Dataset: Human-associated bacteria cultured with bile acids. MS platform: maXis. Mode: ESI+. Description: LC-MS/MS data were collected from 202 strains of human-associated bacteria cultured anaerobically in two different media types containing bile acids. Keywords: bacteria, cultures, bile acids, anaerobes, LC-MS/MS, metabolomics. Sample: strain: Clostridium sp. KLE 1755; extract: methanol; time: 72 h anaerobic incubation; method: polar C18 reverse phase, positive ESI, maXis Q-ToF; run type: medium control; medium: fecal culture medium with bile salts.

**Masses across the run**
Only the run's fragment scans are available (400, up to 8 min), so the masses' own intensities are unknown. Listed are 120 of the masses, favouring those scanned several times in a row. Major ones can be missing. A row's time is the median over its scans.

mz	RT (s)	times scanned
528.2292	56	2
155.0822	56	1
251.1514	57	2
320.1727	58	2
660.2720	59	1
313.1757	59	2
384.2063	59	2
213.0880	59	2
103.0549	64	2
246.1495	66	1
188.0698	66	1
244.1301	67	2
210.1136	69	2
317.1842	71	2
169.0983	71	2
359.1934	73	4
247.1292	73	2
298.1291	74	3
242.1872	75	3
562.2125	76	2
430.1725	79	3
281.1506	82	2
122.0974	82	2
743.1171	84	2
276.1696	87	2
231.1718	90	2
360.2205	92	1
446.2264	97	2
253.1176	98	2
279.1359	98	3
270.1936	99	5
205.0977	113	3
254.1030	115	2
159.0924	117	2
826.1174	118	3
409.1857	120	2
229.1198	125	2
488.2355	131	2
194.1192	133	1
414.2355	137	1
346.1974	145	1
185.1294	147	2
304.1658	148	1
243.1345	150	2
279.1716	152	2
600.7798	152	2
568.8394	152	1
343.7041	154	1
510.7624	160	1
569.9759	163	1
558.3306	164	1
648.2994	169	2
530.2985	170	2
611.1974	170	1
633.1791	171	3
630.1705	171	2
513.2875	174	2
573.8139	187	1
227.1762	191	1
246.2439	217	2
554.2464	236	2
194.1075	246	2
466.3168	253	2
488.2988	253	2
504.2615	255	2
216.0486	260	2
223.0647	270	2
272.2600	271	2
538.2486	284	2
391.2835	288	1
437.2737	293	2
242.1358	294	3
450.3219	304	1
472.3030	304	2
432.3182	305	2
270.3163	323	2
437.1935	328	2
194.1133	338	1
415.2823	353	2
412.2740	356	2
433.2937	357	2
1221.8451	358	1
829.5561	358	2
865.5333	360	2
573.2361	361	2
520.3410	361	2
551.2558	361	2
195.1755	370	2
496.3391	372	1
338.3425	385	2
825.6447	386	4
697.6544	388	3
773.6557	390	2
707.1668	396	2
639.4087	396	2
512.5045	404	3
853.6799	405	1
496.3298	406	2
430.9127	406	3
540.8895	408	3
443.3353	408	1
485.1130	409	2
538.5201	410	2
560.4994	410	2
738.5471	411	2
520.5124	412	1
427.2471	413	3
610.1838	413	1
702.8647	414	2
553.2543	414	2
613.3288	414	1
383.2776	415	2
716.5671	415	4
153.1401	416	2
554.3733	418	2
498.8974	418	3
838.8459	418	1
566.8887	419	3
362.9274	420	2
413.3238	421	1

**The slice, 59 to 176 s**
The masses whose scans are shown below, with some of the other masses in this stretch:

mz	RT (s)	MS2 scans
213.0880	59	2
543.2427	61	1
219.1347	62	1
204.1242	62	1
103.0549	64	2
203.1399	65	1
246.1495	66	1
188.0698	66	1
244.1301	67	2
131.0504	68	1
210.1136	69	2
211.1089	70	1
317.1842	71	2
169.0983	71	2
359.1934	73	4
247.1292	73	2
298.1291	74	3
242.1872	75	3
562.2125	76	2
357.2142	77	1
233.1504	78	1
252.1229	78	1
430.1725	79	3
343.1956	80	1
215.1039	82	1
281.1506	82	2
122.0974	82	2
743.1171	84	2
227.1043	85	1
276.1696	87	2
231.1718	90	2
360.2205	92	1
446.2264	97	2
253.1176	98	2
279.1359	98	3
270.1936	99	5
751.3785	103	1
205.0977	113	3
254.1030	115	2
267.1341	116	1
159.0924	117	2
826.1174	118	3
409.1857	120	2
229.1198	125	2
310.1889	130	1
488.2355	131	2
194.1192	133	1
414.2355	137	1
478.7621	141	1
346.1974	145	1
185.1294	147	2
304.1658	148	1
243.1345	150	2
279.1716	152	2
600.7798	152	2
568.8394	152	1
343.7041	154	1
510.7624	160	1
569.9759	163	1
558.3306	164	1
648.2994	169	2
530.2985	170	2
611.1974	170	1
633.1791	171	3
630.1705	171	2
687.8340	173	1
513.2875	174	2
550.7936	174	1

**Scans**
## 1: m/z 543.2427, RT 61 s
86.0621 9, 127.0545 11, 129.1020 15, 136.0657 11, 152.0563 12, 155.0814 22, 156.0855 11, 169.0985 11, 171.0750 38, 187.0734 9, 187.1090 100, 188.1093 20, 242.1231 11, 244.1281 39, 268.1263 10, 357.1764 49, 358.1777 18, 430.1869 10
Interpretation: C22H35N6O10+; most likely C22H34N6O10 as [M+H]+. No structure assigned. A better scan would help confirm this. Estimated probability 0.82.
Annotated peaks:
- 268.1263: C7H18N5O6+
- 244.1281: C8H16N6O3+•
- 187.1090: C8H15N2O3+
- 187.0734: C8H7N6+
- 171.0750: C5H9N5O2+•
- 169.0985: C8H13N2O2+
- 155.0814: C7H11N2O2+
- 152.0563: C4H10NO5+
- 129.1020: C6H13N2O+
- 127.0545: C10H7+

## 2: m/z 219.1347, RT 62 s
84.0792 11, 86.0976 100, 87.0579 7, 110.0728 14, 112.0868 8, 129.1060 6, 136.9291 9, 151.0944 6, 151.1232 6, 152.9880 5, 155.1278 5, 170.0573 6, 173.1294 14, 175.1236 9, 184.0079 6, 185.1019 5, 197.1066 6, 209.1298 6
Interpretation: Ion formula probably C9H19N2O4+. Estimated probability 0.60. Class: Carboxylic acids and derivatives.
Annotated peaks:
- 173.1294: C8H17N2O2+ (loss of CH2O2)
- 86.0976: C5H12N+

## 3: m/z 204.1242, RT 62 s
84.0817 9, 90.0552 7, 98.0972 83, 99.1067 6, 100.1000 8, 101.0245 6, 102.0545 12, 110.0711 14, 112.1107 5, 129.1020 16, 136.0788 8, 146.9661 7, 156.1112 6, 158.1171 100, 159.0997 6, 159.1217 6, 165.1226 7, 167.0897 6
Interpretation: Ion formula C9H18NO4+; adduct and structure open. A better scan would help confirm this.

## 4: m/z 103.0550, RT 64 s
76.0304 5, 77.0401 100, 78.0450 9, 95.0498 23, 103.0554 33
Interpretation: Ion formula C8H7+; adduct and structure open. A better scan would help confirm this. Some main peaks are unassigned, so the spectrum may be mixed.

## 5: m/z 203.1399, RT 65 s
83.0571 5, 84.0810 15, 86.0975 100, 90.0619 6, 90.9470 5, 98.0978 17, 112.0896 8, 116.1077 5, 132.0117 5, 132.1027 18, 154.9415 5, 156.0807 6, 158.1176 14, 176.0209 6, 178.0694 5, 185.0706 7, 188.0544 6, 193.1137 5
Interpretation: C9H19N2O3+; most likely C9H18N2O3 as [M+H]+. No structure assigned. Estimated probability 0.76. Class: Carboxylic acids and derivatives.
Annotated peaks:
- 158.1176: C8H16NO2+ (loss of CH3NO)
- 132.1027: C6H14NO2+ (loss of C3H5NO)
- 116.1077: C6H14NO+ (loss of C3H5NO2)
- 98.0978: C6H12N+
- 86.0975: C5H12N+
- 84.0810: C5H10N+

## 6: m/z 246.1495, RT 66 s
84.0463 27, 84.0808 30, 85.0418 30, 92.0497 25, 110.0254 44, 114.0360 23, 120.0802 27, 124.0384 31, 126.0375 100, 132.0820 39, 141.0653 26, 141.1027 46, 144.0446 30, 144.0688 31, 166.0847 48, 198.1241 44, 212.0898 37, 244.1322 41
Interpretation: Ion formula probably C15H20NO2+. A better scan would help confirm this. Some main peaks are unassigned, so the spectrum may be mixed.

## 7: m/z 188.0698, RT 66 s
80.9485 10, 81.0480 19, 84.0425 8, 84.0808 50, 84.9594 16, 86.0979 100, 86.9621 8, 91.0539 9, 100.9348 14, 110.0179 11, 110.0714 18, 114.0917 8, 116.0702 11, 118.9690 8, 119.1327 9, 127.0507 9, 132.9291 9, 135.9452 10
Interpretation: Ion formula probably C11H10NO2+. May be an in-source fragment. Some main peaks are unassigned, so the spectrum may be mixed.

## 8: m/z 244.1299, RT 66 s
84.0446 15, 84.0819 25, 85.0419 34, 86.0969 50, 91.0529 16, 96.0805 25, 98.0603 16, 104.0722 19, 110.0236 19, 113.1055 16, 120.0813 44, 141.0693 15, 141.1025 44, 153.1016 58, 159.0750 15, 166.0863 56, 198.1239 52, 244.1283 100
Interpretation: Small ions: 120.0813 C8H10N+, 110.0236 C5H4NO2+, 96.0805 C6H10N+, 86.0969 C5H12N+, 84.0819 C5H10N+, 84.0446 C4H6NO+.

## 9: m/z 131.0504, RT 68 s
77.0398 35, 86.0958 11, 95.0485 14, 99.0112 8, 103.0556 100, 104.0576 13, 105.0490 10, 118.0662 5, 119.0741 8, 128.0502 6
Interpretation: Neutral losses: CO to 103.0556. Small ions: 103.0556 C8H7+, 77.0398 C6H5+.

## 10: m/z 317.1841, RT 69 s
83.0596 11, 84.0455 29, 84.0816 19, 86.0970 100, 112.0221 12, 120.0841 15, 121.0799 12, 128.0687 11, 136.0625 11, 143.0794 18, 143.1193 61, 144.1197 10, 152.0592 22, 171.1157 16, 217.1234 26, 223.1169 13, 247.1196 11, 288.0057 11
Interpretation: Ion formula probably C13H25N4O5+. A better scan would help confirm this. Estimated probability 0.71.
Annotated peaks:
- 247.1196: C12H15N4O2+
- 152.0592: C7H8N2O2+•
- 143.1193: C7H15N2O+
- 86.0970: C5H12N+
- 84.0816: C5H10N+
- 84.0455: C4H6NO+
Possible structures for C13H24N4O5 [M+H]+ (probability):
- Gly-Leu-Gln, CC(C)CC(NC(=O)CN)C(=O)NC(CCC(N)=O)C(=O)O (0.11)
- Gly-Ile-Gln, CCC(C)C(NC(=O)CN)C(=O)NC(CCC(N)=O)C(=O)O (0.08)
- other (0.81)

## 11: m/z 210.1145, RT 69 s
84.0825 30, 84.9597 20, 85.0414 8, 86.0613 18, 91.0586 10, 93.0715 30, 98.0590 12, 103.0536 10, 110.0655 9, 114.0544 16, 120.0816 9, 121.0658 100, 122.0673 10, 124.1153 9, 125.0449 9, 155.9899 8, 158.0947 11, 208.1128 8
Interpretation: Small ions: 121.0658 C8H9O+, 120.0816 C8H10N+, 86.0613 C4H8NO+.

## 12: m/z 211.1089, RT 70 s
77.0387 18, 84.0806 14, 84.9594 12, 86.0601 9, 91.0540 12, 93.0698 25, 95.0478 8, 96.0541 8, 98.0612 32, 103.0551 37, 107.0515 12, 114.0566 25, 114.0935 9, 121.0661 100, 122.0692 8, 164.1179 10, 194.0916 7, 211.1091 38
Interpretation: C10H15N2O3+; most likely C10H14N2O3 as [M+H]+. No structure assigned. A better scan would help confirm this. Estimated probability 0.70.
Annotated peaks:
- 211.1091: precursor
- 121.0661: C8H9O+ (loss of C2H6N2O2)
- 103.0551: C8H7+
- 98.0612: C5H8NO+
- 93.0698: C7H9+
- 91.0540: C7H7+
- 86.0601: C4H8NO+
- 84.0806: C5H10N+
- 77.0387: C6H5+

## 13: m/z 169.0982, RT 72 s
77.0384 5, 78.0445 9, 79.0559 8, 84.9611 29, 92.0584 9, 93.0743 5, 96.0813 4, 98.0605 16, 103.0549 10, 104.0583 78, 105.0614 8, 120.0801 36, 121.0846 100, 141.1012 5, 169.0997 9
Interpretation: Ion formula probably C8H13N2O2+. Some main peaks are unassigned, so the spectrum may be mixed.

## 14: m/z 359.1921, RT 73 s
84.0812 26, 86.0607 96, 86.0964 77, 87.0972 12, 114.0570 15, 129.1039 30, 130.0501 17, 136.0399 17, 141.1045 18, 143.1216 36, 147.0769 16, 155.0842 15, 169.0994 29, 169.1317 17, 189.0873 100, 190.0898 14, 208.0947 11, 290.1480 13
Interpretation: Ion formula probably C15H27N4O6+. Estimated probability 0.52.
Annotated peaks:
- 208.0947: C6H14N3O5+
- 189.0873: C7H13N2O4+
- 147.0769: C5H11N2O3+
- 136.0399: C7H6NO2+
- 130.0501: C5H8NO3+
- 86.0964: C5H12N+
- 86.0607: C4H8NO+
- 84.0812: C5H10N+
Possible structures for C15H26N4O6 [M+H]+ (probability):
- CCC(C)C(NC(=O)CNC(=O)CNC(=O)C(C)NC(C)=O)C(=O)O (in silico) (0.09)
- COC(=O)C(C)NC(=O)C(C)NC(=O)C(C)NC(=O)C(C)NC(C)=O (0.03)
- other (0.88)

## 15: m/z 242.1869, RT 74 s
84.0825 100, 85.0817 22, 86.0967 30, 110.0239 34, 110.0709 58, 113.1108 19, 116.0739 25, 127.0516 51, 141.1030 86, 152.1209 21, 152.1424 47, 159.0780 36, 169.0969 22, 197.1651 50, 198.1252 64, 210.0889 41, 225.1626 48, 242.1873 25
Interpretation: Ion formula probably C12H24N3O2+. A better scan would help confirm this.

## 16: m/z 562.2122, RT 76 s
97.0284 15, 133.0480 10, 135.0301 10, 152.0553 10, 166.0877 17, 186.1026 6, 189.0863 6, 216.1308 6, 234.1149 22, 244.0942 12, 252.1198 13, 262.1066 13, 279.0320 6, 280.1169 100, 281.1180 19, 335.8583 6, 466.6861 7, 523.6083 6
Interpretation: Ion formula probably C24H36NO14+. A better scan would help confirm this. Estimated probability 0.72.
Annotated peaks:
- 244.0942: C11H16O6+•
- 234.1149: C13H16NO3+
- 166.0877: C9H12NO2+
- 152.0553: C4H10NO5+
- 135.0301: C4H7O5+
- 97.0284: C5H5O2+

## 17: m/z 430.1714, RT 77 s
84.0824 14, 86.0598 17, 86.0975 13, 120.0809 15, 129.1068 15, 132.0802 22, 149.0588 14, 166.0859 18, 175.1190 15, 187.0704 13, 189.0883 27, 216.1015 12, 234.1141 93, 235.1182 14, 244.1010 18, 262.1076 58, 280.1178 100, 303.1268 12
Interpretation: C19H28NO10+; most likely C19H27NO10 as [M+H]+. No structure assigned. A better scan would help confirm this. Estimated probability 0.91.
Annotated peaks:
- 280.1178: C14H18NO5+
- 262.1076: C14H16NO4+
- 234.1141: C13H16NO3+
- 120.0809: C8H10N+
- 86.0975: C5H12N+
- 86.0598: C4H8NO+

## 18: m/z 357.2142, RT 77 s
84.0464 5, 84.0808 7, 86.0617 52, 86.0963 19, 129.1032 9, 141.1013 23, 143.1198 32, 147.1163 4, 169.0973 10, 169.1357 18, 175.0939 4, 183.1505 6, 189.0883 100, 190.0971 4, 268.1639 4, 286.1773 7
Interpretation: C16H29N4O5+; most likely C16H28N4O5 as [M+H]+. No structure assigned. A better scan would help confirm this. Estimated probability 0.72.
Annotated peaks:
- 286.1773: C13H24N3O4+ (loss of C3H5NO)
- 189.0883: C7H13N2O4+
- 183.1505: C10H19N2O+
- 169.0973: C8H13N2O2+
- 129.1032: C6H13N2O+
- 86.0963: C5H12N+
- 84.0808: C5H10N+
Possible structures for C16H28N4O5 [M+H]+ (probability):
- Ile-Pro-Gln, CCC(C)C(N)C(=O)N1CCCC1C(=O)NC(CCC(N)=O)C(=O)O (0.28)
- Leu-Pro-Gln, CC(C)CC(N)C(=O)N1CCCC1C(=O)NC(CCC(N)=O)C(=O)O (0.14)
- other (0.58)

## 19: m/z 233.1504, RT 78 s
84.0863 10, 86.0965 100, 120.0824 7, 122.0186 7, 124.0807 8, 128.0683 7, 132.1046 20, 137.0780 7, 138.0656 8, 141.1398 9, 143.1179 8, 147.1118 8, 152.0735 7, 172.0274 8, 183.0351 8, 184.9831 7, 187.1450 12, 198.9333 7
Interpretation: C10H21N2O4+; most likely C10H20N2O4 as [M+H]+. No structure assigned. Estimated probability 0.80. Class: Carboxylic acids and derivatives.
Annotated peaks:
- 187.1450: C9H19N2O2+ (loss of CH2O2)
- 143.1179: C7H15N2O+ (loss of C3H6O3)
- 141.1398: C8H17N2+ (loss of C2H4O4)
- 86.0965: C5H12N+

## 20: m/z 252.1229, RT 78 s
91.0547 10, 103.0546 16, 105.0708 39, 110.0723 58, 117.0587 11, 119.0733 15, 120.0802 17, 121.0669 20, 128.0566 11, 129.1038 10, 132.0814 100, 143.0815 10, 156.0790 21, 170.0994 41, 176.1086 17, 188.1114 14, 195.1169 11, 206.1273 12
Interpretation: C13H18NO4+; most likely C13H17NO4 as [M+H]+. No structure assigned. Estimated probability 0.79.
Annotated peaks:
- 176.1086: C11H14NO+ (loss of C2H4O3)
- 132.0814: C9H10N+
- 119.0733: C8H9N+•
- 117.0587: C8H7N+•
- 105.0708: C8H9+
- 103.0546: C8H7+
- 91.0547: C7H7+

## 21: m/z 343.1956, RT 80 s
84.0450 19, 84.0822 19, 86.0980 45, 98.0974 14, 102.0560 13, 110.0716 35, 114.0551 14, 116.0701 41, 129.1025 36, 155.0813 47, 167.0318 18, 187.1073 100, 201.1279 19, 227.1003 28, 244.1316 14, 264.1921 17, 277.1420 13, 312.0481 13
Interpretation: Ion formula probably C15H27N4O5+. A better scan would help confirm this.

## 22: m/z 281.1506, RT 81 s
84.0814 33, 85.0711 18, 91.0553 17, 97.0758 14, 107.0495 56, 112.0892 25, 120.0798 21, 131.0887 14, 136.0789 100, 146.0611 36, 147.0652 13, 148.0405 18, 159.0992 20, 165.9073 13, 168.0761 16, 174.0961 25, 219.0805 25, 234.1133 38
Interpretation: Ion formula C14H21N2O4+; adduct and structure open. A better scan would help confirm this.

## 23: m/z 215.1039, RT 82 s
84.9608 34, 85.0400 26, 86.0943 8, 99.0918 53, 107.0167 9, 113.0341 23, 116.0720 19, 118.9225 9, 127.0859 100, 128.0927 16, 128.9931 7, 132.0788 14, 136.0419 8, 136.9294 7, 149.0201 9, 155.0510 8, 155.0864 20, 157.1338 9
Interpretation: Ion formula C9H15N2O4+; adduct and structure open. A better scan would help confirm this.

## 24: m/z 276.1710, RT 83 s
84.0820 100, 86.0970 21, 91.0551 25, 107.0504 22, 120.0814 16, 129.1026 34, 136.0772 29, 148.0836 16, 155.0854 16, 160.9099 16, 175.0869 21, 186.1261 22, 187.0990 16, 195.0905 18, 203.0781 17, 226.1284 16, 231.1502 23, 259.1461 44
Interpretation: Ion formula probably C15H22N3O2+. Estimated probability 0.79.
Annotated peaks:
- 259.1461: C15H19N2O2+ (loss of NH3)
- 231.1502: C14H19N2O+ (loss of CH3NO)
- 187.0990: C12H13NO+•
- 175.0869: C10H11N2O+
- 155.0854: C12H11+
- 136.0772: C8H10NO+
- 129.1026: C6H13N2O+
- 120.0814: C8H10N+
- 107.0504: C7H7O+
- 91.0551: C7H7+
- 86.0970: C5H12N+
- 84.0820: C5H10N+

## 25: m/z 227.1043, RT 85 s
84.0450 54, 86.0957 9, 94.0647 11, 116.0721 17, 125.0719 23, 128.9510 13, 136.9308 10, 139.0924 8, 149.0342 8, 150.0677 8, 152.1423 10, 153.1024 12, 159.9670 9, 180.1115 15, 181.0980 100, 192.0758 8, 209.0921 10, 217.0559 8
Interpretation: Small ions: 125.0719 C6H9N2O+, 116.0721 C5H10NO2+, 94.0647 C6H8N+, 84.0450 C4H6NO+.

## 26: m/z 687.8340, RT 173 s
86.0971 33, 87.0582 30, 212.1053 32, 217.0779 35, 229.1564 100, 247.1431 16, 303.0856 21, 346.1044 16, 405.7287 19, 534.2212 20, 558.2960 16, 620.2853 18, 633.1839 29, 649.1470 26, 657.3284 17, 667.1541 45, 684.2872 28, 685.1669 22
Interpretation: Small ions: 86.0971 C5H12N+.

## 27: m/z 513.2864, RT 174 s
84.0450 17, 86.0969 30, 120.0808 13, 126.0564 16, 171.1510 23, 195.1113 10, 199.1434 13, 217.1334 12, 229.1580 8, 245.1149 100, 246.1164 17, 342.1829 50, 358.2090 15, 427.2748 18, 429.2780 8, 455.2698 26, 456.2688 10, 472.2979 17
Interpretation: Small ions: 126.0564 C6H8NO2+, 120.0808 C8H10N+, 86.0969 C5H12N+, 84.0450 C4H6NO+.

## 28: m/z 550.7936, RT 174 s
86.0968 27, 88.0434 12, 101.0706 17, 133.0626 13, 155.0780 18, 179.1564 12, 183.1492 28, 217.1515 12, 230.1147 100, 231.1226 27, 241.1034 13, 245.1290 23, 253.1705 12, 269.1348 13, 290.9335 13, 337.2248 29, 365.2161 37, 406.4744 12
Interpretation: Small ions: 101.0706 C4H9N2O+, 86.0968 C5H12N+.

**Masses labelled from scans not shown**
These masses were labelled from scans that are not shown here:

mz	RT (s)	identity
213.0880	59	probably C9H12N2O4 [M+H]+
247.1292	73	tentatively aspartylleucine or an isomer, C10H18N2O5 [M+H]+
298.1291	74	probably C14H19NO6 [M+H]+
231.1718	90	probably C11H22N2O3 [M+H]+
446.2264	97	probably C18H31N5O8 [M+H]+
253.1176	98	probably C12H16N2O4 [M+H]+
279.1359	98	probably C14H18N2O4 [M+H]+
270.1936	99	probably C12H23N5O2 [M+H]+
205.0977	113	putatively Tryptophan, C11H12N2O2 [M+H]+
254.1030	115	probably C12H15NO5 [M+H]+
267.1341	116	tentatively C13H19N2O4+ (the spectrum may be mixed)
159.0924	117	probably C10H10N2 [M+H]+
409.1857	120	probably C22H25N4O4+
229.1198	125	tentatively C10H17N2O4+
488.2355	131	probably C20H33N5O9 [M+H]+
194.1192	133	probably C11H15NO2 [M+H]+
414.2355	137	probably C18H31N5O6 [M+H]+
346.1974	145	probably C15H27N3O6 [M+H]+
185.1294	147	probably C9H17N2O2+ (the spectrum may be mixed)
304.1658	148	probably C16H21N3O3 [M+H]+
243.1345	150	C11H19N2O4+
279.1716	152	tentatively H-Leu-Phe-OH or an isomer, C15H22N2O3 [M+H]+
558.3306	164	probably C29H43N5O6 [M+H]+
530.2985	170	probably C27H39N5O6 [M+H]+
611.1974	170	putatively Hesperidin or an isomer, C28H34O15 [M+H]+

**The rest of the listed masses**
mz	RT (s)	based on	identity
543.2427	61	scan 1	probably C22H34N6O10 [M+H]+
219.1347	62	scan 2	tentatively C9H19N2O4+
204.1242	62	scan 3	probably C9H18NO4+
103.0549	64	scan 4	probably C8H7+ (the spectrum may be mixed)
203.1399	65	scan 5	probably C9H18N2O3 [M+H]+
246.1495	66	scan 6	tentatively C15H20NO2+ (the spectrum may be mixed)
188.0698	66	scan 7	tentatively C11H10NO2+ (the spectrum may be mixed)
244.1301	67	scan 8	unassigned
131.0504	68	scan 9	unassigned
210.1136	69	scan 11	unassigned
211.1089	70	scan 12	probably C10H14N2O3 [M+H]+
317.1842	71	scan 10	tentatively C13H25N4O5+
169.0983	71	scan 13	tentatively C8H13N2O2+ (the spectrum may be mixed)
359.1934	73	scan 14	tentatively C15H27N4O6+
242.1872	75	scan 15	tentatively C12H24N3O2+
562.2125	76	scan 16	tentatively C24H36NO14+
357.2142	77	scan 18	probably C16H28N4O5 [M+H]+
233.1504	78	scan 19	probably C10H20N2O4 [M+H]+
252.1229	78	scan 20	probably C13H17NO4 [M+H]+
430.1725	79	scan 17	probably C19H27NO10 [M+H]+
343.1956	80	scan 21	tentatively C15H27N4O5+
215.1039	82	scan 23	probably C9H15N2O4+
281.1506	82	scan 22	probably C14H21N2O4+
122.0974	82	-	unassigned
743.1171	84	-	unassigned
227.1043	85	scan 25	unassigned
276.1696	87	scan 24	tentatively C15H22N3O2+
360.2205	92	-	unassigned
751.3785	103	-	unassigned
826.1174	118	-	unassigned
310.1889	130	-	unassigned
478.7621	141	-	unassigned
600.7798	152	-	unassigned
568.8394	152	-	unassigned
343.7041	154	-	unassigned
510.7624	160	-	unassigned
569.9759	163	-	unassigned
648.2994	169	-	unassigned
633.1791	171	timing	probably [M+Na]+ of the molecule that gives 611.1974 (putatively Hesperidin or an isomer)
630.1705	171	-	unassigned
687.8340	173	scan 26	unassigned
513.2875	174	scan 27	unassigned
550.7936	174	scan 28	unassigned

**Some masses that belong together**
- At 170 s, 2 masses probably come from one molecule, putatively Hesperidin or an isomer (C28H34O15): 611.1974 [M+H]+ and 633.1791 [M+Na]+.